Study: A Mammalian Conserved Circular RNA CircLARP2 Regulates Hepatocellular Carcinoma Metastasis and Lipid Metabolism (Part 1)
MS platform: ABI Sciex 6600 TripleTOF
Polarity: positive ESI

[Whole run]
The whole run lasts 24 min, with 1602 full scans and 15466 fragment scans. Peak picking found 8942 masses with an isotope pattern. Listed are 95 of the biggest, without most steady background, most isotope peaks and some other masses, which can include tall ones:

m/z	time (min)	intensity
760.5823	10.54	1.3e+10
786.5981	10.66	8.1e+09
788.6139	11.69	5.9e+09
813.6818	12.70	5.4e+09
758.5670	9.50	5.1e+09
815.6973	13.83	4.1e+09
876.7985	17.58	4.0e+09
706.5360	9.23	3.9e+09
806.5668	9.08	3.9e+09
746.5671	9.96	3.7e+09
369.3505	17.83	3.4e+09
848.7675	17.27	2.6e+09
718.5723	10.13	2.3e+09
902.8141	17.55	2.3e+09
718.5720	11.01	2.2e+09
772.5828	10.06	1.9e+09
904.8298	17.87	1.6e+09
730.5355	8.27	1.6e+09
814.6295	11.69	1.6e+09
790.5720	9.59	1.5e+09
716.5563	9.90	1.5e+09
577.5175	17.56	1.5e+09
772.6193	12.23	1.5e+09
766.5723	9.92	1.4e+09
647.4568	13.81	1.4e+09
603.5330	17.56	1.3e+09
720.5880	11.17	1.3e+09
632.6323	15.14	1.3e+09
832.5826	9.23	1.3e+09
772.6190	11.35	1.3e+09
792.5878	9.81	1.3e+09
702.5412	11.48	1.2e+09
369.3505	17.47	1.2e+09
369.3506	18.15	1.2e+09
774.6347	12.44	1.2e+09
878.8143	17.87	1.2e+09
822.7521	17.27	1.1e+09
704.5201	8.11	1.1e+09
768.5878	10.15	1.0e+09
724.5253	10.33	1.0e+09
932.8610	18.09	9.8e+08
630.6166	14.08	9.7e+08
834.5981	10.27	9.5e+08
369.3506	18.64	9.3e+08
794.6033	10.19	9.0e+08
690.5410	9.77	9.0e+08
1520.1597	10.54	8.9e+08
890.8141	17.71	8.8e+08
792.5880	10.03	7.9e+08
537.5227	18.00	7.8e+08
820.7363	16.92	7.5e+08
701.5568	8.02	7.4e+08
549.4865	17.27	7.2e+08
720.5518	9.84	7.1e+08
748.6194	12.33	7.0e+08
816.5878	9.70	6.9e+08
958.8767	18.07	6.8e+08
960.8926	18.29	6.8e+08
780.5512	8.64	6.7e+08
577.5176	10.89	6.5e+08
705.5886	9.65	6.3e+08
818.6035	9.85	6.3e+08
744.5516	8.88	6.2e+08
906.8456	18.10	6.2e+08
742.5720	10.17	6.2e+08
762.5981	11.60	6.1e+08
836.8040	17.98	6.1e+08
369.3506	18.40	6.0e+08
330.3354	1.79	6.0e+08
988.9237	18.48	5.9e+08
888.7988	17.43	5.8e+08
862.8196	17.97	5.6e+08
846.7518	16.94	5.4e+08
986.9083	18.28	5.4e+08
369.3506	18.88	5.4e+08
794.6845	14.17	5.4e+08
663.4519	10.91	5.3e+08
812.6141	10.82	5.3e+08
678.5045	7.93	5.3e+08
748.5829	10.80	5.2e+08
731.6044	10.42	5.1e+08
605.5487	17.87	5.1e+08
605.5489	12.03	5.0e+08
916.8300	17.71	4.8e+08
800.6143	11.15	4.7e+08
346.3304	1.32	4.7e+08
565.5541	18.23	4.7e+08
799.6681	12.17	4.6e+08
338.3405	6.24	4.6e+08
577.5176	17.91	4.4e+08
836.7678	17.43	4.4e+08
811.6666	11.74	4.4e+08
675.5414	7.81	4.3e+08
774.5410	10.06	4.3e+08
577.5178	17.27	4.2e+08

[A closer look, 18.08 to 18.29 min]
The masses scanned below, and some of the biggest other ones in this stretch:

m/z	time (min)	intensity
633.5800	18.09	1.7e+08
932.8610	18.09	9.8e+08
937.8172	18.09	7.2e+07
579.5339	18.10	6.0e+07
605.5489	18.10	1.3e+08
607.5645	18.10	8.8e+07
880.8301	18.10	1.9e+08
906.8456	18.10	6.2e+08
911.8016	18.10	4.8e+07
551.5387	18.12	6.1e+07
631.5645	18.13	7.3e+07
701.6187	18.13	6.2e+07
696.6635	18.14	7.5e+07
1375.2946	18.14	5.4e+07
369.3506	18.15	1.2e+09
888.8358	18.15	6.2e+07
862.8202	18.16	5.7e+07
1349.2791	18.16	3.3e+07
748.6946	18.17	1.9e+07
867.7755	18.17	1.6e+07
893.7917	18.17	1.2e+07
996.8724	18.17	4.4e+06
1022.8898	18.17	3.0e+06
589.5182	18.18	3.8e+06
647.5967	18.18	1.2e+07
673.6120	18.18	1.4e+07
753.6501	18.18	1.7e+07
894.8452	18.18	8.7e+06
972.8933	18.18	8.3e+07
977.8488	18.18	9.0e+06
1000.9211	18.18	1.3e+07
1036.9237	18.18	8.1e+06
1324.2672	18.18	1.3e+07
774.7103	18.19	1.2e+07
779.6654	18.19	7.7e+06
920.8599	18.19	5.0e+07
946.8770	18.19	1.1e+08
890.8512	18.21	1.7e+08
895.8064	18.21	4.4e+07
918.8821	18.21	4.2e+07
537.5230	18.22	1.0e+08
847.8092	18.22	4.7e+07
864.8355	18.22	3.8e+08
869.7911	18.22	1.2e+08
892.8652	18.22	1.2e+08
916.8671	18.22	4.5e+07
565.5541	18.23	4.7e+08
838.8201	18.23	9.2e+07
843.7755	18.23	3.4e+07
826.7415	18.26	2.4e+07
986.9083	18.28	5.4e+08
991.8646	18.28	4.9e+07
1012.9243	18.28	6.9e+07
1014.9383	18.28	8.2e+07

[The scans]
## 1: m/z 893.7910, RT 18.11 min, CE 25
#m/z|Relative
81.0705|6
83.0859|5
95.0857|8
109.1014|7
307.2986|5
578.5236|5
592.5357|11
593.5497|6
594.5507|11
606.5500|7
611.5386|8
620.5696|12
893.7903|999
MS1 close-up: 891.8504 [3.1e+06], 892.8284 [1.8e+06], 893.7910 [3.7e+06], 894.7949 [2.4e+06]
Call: Tentative composition C57H106NaO5+. This ion alone may not settle the call.

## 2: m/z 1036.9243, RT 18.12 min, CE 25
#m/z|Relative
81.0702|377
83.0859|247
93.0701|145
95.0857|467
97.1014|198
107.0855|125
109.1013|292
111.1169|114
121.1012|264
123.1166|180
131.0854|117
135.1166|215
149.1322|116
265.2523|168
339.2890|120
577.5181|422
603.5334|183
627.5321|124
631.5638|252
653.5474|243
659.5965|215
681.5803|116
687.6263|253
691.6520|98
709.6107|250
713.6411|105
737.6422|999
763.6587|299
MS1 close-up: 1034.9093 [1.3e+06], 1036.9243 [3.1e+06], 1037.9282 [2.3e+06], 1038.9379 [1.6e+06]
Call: Tentative composition C67H122NO6+.
Fragment ions: 763.6587 C51H87O4+; 737.6422 C49H85O4+; 681.5803 C45H77O4+; 659.5965 C43H79O4+; 603.5334 C39H71O4+; 577.5181 C37H69O4+; 339.2890 C21H39O3+; 265.2523 C18H33O+; 149.1322 C11H17+; 135.1166 C10H15+; 131.0854 C10H11+; 123.1166 C9H15+; 121.1012 C9H13+; 111.1169 C8H15+; 109.1013 C8H13+; 107.0855 C8H11+; 97.1014 C7H13+; 95.0857 C7H11+; 93.0701 C7H9+; 83.0859 C6H11+; 81.0702 C6H9+

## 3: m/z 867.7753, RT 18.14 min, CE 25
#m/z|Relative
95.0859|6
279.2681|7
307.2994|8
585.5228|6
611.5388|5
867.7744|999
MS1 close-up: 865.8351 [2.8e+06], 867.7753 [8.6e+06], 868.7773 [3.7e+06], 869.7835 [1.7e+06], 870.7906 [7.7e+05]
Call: Tentative composition C55H104NaO5+.
Fragment ions: 867.7744 C55H104NaO5+ (precursor); 611.5388 C39H72NaO3+; 307.2994 C21H39O+; 279.2681 C19H35O+; 95.0859 C7H11+

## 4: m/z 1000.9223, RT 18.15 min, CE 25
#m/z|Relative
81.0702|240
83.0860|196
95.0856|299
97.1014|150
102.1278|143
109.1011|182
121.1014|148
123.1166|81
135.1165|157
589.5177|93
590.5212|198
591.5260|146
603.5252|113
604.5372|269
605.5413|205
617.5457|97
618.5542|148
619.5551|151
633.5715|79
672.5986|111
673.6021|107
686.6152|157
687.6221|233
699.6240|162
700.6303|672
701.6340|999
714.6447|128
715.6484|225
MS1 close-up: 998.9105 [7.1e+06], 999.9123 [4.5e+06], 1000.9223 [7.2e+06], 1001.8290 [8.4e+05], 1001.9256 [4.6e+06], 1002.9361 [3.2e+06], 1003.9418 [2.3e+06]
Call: Ion formula C64H122NO6+; adduct and structure open. Class: Glycerolipids. This scan alone may not settle the call.
Fragment ions: 715.6484 C46H85NO4+•; 701.6340 C45H83NO4+•; 673.6021 C43H79NO4+•; 619.5551 C39H73NO4+•; 589.5177 C38H69O4+; 135.1165 C10H15+; 123.1166 C9H15+; 121.1014 C9H13+; 109.1011 C8H13+; 97.1014 C7H13+; 95.0856 C7H11+; 83.0860 C6H11+; 81.0702 C6H9+

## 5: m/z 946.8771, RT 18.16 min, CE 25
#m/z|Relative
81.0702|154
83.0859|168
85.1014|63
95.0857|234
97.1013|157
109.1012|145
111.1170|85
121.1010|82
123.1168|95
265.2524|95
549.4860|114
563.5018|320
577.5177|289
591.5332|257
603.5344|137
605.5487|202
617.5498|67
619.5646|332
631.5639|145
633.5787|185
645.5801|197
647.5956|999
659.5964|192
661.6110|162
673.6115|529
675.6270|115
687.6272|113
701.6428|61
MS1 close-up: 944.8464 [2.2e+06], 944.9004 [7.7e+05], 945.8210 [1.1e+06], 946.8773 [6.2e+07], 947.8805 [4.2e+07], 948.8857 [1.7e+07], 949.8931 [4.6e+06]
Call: Level 3: TG 57:2 | C60H112O6 | [M+NH4]+.
Fragment ions: 701.6428 C46H85O4+; 687.6272 C45H83O4+; 675.6270 C44H83O4+; 673.6115 C44H81O4+; 659.5964 C43H79O4+; 647.5956 C42H79O4+; 645.5801 C42H77O4+; 619.5646 C40H75O4+; 617.5498 C40H73O4+; 605.5487 C39H73O4+; 603.5344 C39H71O4+; 591.5332 C38H71O4+; 577.5177 C37H69O4+; 563.5018 C36H67O4+; 265.2524 C18H33O+; 123.1168 C9H15+; 121.1010 C9H13+; 111.1170 C8H15+; 109.1012 C8H13+; 97.1013 C7H13+; 95.0857 C7H11+; 85.1014 C6H13+; 83.0859 C6H11+; 81.0702 C6H9+

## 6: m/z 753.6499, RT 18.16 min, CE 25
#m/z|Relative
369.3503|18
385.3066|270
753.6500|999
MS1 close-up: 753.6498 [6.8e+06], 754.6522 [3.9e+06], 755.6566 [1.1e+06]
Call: A weak lead: CE 24:3, C51H86O2, [M+Na]+.
Fragment ions: 753.6500 C51H86NaO2+ (precursor); 385.3066 C24H42NaO2+

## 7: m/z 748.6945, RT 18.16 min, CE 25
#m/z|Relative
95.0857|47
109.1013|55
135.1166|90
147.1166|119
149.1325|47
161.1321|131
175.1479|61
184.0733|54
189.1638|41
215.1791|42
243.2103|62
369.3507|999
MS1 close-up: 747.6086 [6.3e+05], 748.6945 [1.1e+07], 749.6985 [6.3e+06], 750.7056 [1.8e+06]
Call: Appears at about the same time as scan 6, and together they fit one molecule, C51H86O2, as [M+Na]+ there and [M+NH4]+ here. cholesteryl ester; CE 24:3; C51H86O2; [M+NH4]+.
Fragment ions: 369.3507 C27H45+; 243.2103 C18H27+; 215.1791 C16H23+; 189.1638 C14H21+; 175.1479 C13H19+; 161.1321 C12H17+; 149.1325 C11H17+; 147.1166 C11H15+; 135.1166 C10H15+; 109.1013 C8H13+; 95.0857 C7H11+

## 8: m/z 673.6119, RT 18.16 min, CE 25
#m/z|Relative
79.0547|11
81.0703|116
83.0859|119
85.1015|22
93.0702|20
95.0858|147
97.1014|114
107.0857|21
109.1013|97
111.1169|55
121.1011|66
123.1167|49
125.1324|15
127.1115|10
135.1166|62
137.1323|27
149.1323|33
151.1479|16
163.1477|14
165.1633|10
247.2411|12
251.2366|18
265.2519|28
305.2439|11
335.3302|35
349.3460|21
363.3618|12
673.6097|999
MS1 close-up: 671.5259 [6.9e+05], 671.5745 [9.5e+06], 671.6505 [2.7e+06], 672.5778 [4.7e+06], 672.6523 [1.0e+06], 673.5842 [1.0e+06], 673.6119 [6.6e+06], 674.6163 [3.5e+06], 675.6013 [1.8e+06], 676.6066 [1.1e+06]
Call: Elutes with scan 5, which has this ion among its fragments, so it may be a piece broken off in the ion source. Going by this scan only: Tentative composition C44H81O4+.
Fragment ions: 673.6097 C44H81O4+ (precursor); 363.3618 C25H47O+; 349.3460 C24H45O+; 335.3302 C23H43O+; 265.2519 C18H33O+; 251.2366 C17H31O+; 247.2411 C18H31+; 165.1633 C12H21+; 163.1477 C12H19+; 151.1479 C11H19+; 149.1323 C11H17+; 137.1323 C10H17+; 135.1166 C10H15+; 127.1115 C8H15O+; 125.1324 C9H17+; 123.1167 C9H15+; 121.1011 C9H13+; 111.1169 C8H15+; 109.1013 C8H13+; 107.0857 C8H11+; 97.1014 C7H13+; 95.0858 C7H11+; 93.0702 C7H9+; 85.1015 C6H13+; 83.0859 C6H11+; 81.0703 C6H9+; 79.0547 C6H7+

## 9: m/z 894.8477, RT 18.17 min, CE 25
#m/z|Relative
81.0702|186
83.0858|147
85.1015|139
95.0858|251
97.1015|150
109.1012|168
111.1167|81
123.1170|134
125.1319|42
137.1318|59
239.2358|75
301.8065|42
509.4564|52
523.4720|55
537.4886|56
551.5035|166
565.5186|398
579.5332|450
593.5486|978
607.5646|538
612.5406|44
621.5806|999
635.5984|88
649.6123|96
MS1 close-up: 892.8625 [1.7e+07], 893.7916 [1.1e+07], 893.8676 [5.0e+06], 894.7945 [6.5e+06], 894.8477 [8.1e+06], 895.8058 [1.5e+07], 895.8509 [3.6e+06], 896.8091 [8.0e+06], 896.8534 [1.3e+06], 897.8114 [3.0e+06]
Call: triacylglycerol; TG 53:0; C56H108O6; [M+NH4]+.
Fragment ions: 649.6123 C42H81O4+; 635.5984 C41H79O4+; 621.5806 C40H77O4+; 607.5646 C39H75O4+; 593.5486 C38H73O4+; 579.5332 C37H71O4+; 565.5186 C36H69O4+; 551.5035 C35H67O4+; 537.4886 C34H65O4+; 523.4720 C33H63O4+; 509.4564 C32H61O4+; 137.1318 C10H17+; 125.1319 C9H17+; 123.1170 C9H15+; 111.1167 C8H15+; 109.1012 C8H13+; 97.1015 C7H13+; 95.0858 C7H11+; 85.1015 C6H13+; 83.0858 C6H11+; 81.0702 C6H9+

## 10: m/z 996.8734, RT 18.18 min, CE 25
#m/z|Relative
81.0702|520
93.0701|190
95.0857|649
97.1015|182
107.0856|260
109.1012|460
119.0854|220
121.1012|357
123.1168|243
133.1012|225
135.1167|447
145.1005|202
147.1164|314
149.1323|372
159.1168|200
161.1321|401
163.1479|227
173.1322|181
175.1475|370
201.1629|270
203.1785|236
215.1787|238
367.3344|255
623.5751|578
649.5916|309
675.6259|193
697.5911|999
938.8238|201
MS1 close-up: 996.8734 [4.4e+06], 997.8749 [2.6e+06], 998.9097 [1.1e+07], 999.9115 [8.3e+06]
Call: Low-mass fragments fit 173.1322 C13H17+, 163.1479 C12H19+, 161.1321 C12H17+, 159.1168 C12H15+, 149.1323 C11H17+, 147.1164 C11H15+, 135.1167 C10H15+, 133.1012 C10H13+, 123.1168 C9H15+, 121.1012 C9H13+, 119.0854 C9H11+, 109.1012 C8H13+, 107.0856 C8H11+, 97.1015 C7H13+, 95.0857 C7H11+, 93.0701 C7H9+, 81.0702 C6H9+. No formula scored well. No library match.

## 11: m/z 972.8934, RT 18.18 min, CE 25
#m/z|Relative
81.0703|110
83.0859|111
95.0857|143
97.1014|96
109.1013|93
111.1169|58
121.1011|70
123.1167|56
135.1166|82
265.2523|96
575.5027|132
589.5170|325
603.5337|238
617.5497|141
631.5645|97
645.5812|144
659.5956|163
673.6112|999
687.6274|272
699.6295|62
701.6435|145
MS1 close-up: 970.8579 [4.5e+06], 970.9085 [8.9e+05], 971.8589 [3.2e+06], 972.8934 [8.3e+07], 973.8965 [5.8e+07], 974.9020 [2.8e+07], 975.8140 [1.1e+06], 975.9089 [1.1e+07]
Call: triacylglycerol; TG 59:3; C62H114O6; [M+NH4]+.
Fragment ions: 701.6435 C46H85O4+; 699.6295 C46H83O4+; 687.6274 C45H83O4+; 673.6112 C44H81O4+; 659.5956 C43H79O4+; 645.5812 C42H77O4+; 631.5645 C41H75O4+; 617.5497 C40H73O4+; 603.5337 C39H71O4+; 575.5027 C37H67O4+; 265.2523 C18H33O+; 135.1166 C10H15+; 123.1167 C9H15+; 121.1011 C9H13+; 111.1169 C8H15+; 109.1013 C8H13+; 97.1014 C7H13+; 95.0857 C7H11+; 83.0859 C6H11+; 81.0703 C6H9+

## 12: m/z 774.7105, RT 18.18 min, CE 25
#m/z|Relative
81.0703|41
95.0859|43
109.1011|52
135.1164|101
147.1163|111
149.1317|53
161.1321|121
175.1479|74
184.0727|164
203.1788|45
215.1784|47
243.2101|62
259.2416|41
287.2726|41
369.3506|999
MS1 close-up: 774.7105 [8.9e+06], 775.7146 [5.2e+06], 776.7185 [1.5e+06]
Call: A weak lead: CE 26:4, C53H88O2, [M+NH4]+.
Fragment ions: 369.3506 C27H45+; 287.2726 C21H35+; 259.2416 C19H31+; 243.2101 C18H27+; 203.1788 C15H23+; 175.1479 C13H19+; 161.1321 C12H17+; 149.1317 C11H17+; 147.1163 C11H15+; 135.1164 C10H15+; 109.1011 C8H13+; 95.0859 C7H11+; 81.0703 C6H9+

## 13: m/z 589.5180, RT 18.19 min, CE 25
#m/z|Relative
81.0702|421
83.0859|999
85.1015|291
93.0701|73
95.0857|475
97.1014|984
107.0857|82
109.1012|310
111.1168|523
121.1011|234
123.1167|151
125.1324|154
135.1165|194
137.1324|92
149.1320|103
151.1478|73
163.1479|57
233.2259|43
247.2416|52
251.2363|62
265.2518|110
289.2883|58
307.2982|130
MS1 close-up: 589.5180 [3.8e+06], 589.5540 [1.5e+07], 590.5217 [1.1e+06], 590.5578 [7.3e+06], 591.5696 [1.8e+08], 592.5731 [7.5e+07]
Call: Tentative composition C38H69O4+. The spectrum may be mixed.
Fragment ions: 289.2883 C21H37+; 265.2518 C18H33O+; 251.2363 C17H31O+; 247.2416 C18H31+; 233.2259 C17H29+; 163.1479 C12H19+; 151.1478 C11H19+; 149.1320 C11H17+; 137.1324 C10H17+; 135.1165 C10H15+; 125.1324 C9H17+; 123.1167 C9H15+; 121.1011 C9H13+; 111.1168 C8H15+; 109.1012 C8H13+; 107.0857 C8H11+; 97.1014 C7H13+; 95.0857 C7H11+; 93.0701 C7H9+; 85.1015 C6H13+; 83.0859 C6H11+; 81.0702 C6H9+

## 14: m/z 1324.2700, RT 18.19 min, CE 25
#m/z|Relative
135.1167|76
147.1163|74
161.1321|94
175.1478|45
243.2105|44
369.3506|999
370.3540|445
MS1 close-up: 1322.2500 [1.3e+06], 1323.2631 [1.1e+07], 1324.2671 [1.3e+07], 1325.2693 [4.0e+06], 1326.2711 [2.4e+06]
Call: Low-mass fragments fit 161.1321 C12H17+, 135.1167 C10H15+. No formula scored well. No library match.

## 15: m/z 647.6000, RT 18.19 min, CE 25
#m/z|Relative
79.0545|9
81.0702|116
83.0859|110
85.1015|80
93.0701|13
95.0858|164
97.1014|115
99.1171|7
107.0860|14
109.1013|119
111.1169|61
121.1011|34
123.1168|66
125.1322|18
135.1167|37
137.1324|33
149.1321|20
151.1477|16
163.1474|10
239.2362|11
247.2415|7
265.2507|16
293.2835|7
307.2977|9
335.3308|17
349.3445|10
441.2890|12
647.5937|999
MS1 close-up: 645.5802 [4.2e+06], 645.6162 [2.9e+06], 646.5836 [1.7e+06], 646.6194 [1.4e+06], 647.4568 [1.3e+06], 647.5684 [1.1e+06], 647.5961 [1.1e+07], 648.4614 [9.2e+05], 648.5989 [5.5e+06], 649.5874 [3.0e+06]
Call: Elutes with scan 5, whose fragments include this mass, so it may be a piece broken off in the ion source. From this scan alone: Low-mass fragments fit 151.1477 C11H19+, 149.1321 C11H17+, 137.1324 C10H17+, 135.1167 C10H15+, 125.1322 C9H17+, 123.1168 C9H15+, 121.1011 C9H13+, 111.1169 C8H15+, 109.1013 C8H13+, 107.0860 C8H11+, 97.1014 C7H13+, 95.0858 C7H11+, 93.0701 C7H9+, 85.1015 C6H13+, 83.0859 C6H11+, 81.0702 C6H9+, 79.0545 C6H7+. No formula scored well. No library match.

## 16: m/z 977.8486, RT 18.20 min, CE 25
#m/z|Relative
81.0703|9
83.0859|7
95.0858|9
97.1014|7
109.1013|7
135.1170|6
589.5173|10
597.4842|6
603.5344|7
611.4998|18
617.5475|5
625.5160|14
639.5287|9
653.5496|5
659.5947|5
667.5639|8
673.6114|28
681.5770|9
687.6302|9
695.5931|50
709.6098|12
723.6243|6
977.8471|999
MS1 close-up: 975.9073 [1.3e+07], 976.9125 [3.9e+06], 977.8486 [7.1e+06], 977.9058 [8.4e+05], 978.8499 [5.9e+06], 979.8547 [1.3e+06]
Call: Elutes with scan 11, and together they fit one molecule, C62H114O6, as [M+NH4]+ there and [M+Na]+ here. That would make the ion C62H114NaO6+.
Fragment ions: 977.8471 C62H114NaO6+ (precursor); 723.6243 C46H84NaO4+; 709.6098 C45H82NaO4+; 695.5931 C44H80NaO4+; 687.6302 C45H83O4+; 667.5639 C42H76NaO4+; 659.5947 C41H80NaO4+; 625.5160 C39H70NaO4+; 617.5475 C38H74NaO4+; 611.4998 C38H68NaO4+; 597.4842 C37H66NaO4+; 135.1170 C10H15+; 109.1013 C8H13+; 97.1014 C7H13+; 95.0858 C7H11+; 83.0859 C6H11+; 81.0703 C6H9+

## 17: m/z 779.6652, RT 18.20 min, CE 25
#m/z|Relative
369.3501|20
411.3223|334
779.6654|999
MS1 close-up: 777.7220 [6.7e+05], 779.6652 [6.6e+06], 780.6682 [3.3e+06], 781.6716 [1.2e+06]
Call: Appears at about the same time as scan 12, and together they fit one molecule, C53H88O2, as [M+NH4]+ there and [M+Na]+ here. Likely the lipid CE 26:4 (C53H88O2, [M+Na]+). This ion alone may not settle the call.
Fragment ions: 779.6654 C53H88NaO2+ (precursor); 411.3223 C26H44NaO2+

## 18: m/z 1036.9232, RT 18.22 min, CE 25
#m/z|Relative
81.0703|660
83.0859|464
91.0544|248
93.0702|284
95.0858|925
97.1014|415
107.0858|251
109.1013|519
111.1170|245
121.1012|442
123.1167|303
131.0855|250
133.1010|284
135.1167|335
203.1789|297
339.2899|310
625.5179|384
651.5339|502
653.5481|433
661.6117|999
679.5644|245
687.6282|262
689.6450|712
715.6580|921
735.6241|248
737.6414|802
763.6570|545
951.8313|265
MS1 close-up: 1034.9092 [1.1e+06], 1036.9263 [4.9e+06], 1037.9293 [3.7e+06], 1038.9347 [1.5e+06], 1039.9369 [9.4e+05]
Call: Tentative composition C67H122NO6+.
Fragment ions: 715.6580 C47H87O4+; 689.6450 C45H85O4+; 687.6282 C45H83O4+; 679.5644 C45H75O4+; 661.6117 C43H81O4+; 651.5339 C43H71O4+; 625.5179 C41H69O4+; 339.2899 C21H39O3+; 203.1789 C15H23+; 135.1167 C10H15+; 133.1010 C10H13+; 131.0855 C10H11+; 123.1167 C9H15+; 121.1012 C9H13+; 111.1170 C8H15+; 109.1013 C8H13+; 107.0858 C8H11+; 97.1014 C7H13+; 95.0858 C7H11+; 93.0702 C7H9+; 91.0544 C7H7+; 83.0859 C6H11+; 81.0703 C6H9+

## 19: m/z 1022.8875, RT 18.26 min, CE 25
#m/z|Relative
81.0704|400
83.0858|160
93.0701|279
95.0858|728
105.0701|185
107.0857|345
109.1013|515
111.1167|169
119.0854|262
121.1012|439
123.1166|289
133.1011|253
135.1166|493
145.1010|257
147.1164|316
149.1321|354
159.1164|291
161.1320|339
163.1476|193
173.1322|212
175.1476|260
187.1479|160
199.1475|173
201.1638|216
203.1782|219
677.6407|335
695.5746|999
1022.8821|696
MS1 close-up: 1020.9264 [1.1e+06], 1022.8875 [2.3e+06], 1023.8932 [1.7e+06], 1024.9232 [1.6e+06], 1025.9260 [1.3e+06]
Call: Low-mass fragments fit 173.1322 C13H17+, 161.1320 C12H17+, 159.1164 C12H15+, 149.1321 C11H17+, 147.1164 C11H15+, 145.1010 C11H13+, 135.1166 C10H15+, 133.1011 C10H13+, 123.1166 C9H15+, 121.1012 C9H13+, 119.0854 C9H11+, 111.1167 C8H15+, 109.1013 C8H13+, 107.0857 C8H11+, 105.0701 C8H9+, 95.0858 C7H11+, 93.0701 C7H9+, 83.0858 C6H11+, 81.0704 C6H9+. No formula scored well. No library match.

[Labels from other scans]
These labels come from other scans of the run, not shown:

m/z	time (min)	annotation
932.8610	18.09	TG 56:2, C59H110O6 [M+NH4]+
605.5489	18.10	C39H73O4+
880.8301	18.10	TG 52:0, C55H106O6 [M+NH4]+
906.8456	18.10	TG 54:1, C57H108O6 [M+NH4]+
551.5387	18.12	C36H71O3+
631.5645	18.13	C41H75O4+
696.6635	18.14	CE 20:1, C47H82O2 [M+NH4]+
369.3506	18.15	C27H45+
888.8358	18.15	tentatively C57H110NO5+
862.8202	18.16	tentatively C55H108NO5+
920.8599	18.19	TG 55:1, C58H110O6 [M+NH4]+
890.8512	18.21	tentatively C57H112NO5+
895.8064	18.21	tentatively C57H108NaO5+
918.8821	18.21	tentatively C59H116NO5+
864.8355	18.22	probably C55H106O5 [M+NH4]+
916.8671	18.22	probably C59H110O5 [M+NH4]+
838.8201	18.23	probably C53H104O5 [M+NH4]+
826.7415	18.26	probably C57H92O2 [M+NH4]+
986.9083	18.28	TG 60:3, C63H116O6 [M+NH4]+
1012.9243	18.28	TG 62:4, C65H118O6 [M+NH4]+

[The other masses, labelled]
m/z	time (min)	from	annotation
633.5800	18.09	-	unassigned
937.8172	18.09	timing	probably [M+Na]+ of the molecule that gives 932.8610 (TG 56:2)
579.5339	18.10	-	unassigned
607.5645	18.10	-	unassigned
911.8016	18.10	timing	probably [M+Na]+ of the molecule that gives 906.8456 (TG 54:1)
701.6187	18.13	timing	probably [M+Na]+ of the molecule that gives 696.6635 (CE 20:1)
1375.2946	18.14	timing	probably [2M+NH4]+ of the molecule that gives 696.6635 (CE 20:1)
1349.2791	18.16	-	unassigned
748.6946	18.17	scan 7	CE 24:3, C51H86O2 [M+NH4]+
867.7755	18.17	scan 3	tentatively C55H104NaO5+
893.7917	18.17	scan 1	tentatively C57H106NaO5+
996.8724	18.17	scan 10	unassigned
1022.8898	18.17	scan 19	unassigned
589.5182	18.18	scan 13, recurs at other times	tentatively C38H69O4+ (the spectrum may be mixed) (perhaps background, or a peak's tail)
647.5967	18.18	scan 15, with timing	probably an in-source fragment of the molecule that gives 946.8770 (TG 57:2)
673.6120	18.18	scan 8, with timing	C44H81O4+, probably an in-source fragment of the molecule that gives 946.8770 (TG 57:2)
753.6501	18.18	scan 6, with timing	probably [M+Na]+ of the molecule that gives 748.6946 (CE 24:3)
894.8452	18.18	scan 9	TG 53:0, C56H108O6 [M+NH4]+
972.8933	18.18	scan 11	TG 59:3, C62H114O6 [M+NH4]+
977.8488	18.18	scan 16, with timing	probably [M+Na]+ of the molecule that gives 972.8933 (TG 59:3)
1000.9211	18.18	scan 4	probably C64H122NO6+
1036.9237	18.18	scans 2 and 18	tentatively C67H122NO6+
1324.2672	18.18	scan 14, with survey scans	probably an isotope peak of 1323.2627
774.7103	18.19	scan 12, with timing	probably [M+NH4]+ of the molecule that gives 779.6654 (likely CE 26:4)
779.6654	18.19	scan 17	likely CE 26:4, C53H88O2 [M+Na]+
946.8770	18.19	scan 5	TG 57:2, C60H112O6 [M+NH4]+
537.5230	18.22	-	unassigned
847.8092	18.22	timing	probably [M+H]+ of the molecule that gives 864.8355 (C55H106O5)
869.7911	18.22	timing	probably [M+Na]+ of the molecule that gives 864.8355 (C55H106O5)
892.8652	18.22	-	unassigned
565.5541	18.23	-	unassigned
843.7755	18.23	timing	probably [M+Na]+ of the molecule that gives 838.8201 (C53H104O5)
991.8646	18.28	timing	probably [M+Na]+ of the molecule that gives 986.9083 (TG 60:3)
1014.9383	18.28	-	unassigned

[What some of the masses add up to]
- At 18.09 min, 2 masses probably come from one molecule, TG 56:2 (C59H110O6): 932.8610 [M+NH4]+ and 937.8172 [M+Na]+.
- At 18.10 min, 2 masses probably come from one molecule, TG 54:1 (C57H108O6): 906.8456 [M+NH4]+ and 911.8016 [M+Na]+.
- At 18.14 min, 3 masses probably come from one molecule, CE 20:1 (C47H82O2): 696.6635 [M+NH4]+, 701.6187 [M+Na]+ and 1375.2946 [2M+NH4]+.
- At 18.17 min, 2 masses probably come from one molecule, CE 24:3 (C51H86O2): 748.6946 [M+NH4]+ and 753.6501 [M+Na]+.
- At 18.18 min, 2 masses probably come from one molecule, TG 59:3 (C62H114O6): 972.8933 [M+NH4]+ and 977.8488 [M+Na]+.
- At 18.19 min, 3 masses probably come from one molecule, TG 57:2 (C60H112O6): 946.8770 [M+NH4]+, 647.5967 fragment and 673.6120 fragment.
- At 18.19 min, 2 masses probably come from one molecule, likely CE 26:4 (C53H88O2): 779.6654 [M+Na]+ and 774.7103 [M+NH4]+.
- At 18.22 min, 3 masses probably come from one molecule, C55H106O5: 864.8355 [M+NH4]+, 847.8092 [M+H]+ and 869.7911 [M+Na]+.
- At 18.23 min, 2 masses probably come from one molecule, C53H104O5: 838.8201 [M+NH4]+ and 843.7755 [M+Na]+.
- At 18.28 min, 2 masses probably come from one molecule, TG 60:3 (C63H116O6): 986.9083 [M+NH4]+ and 991.8646 [M+Na]+.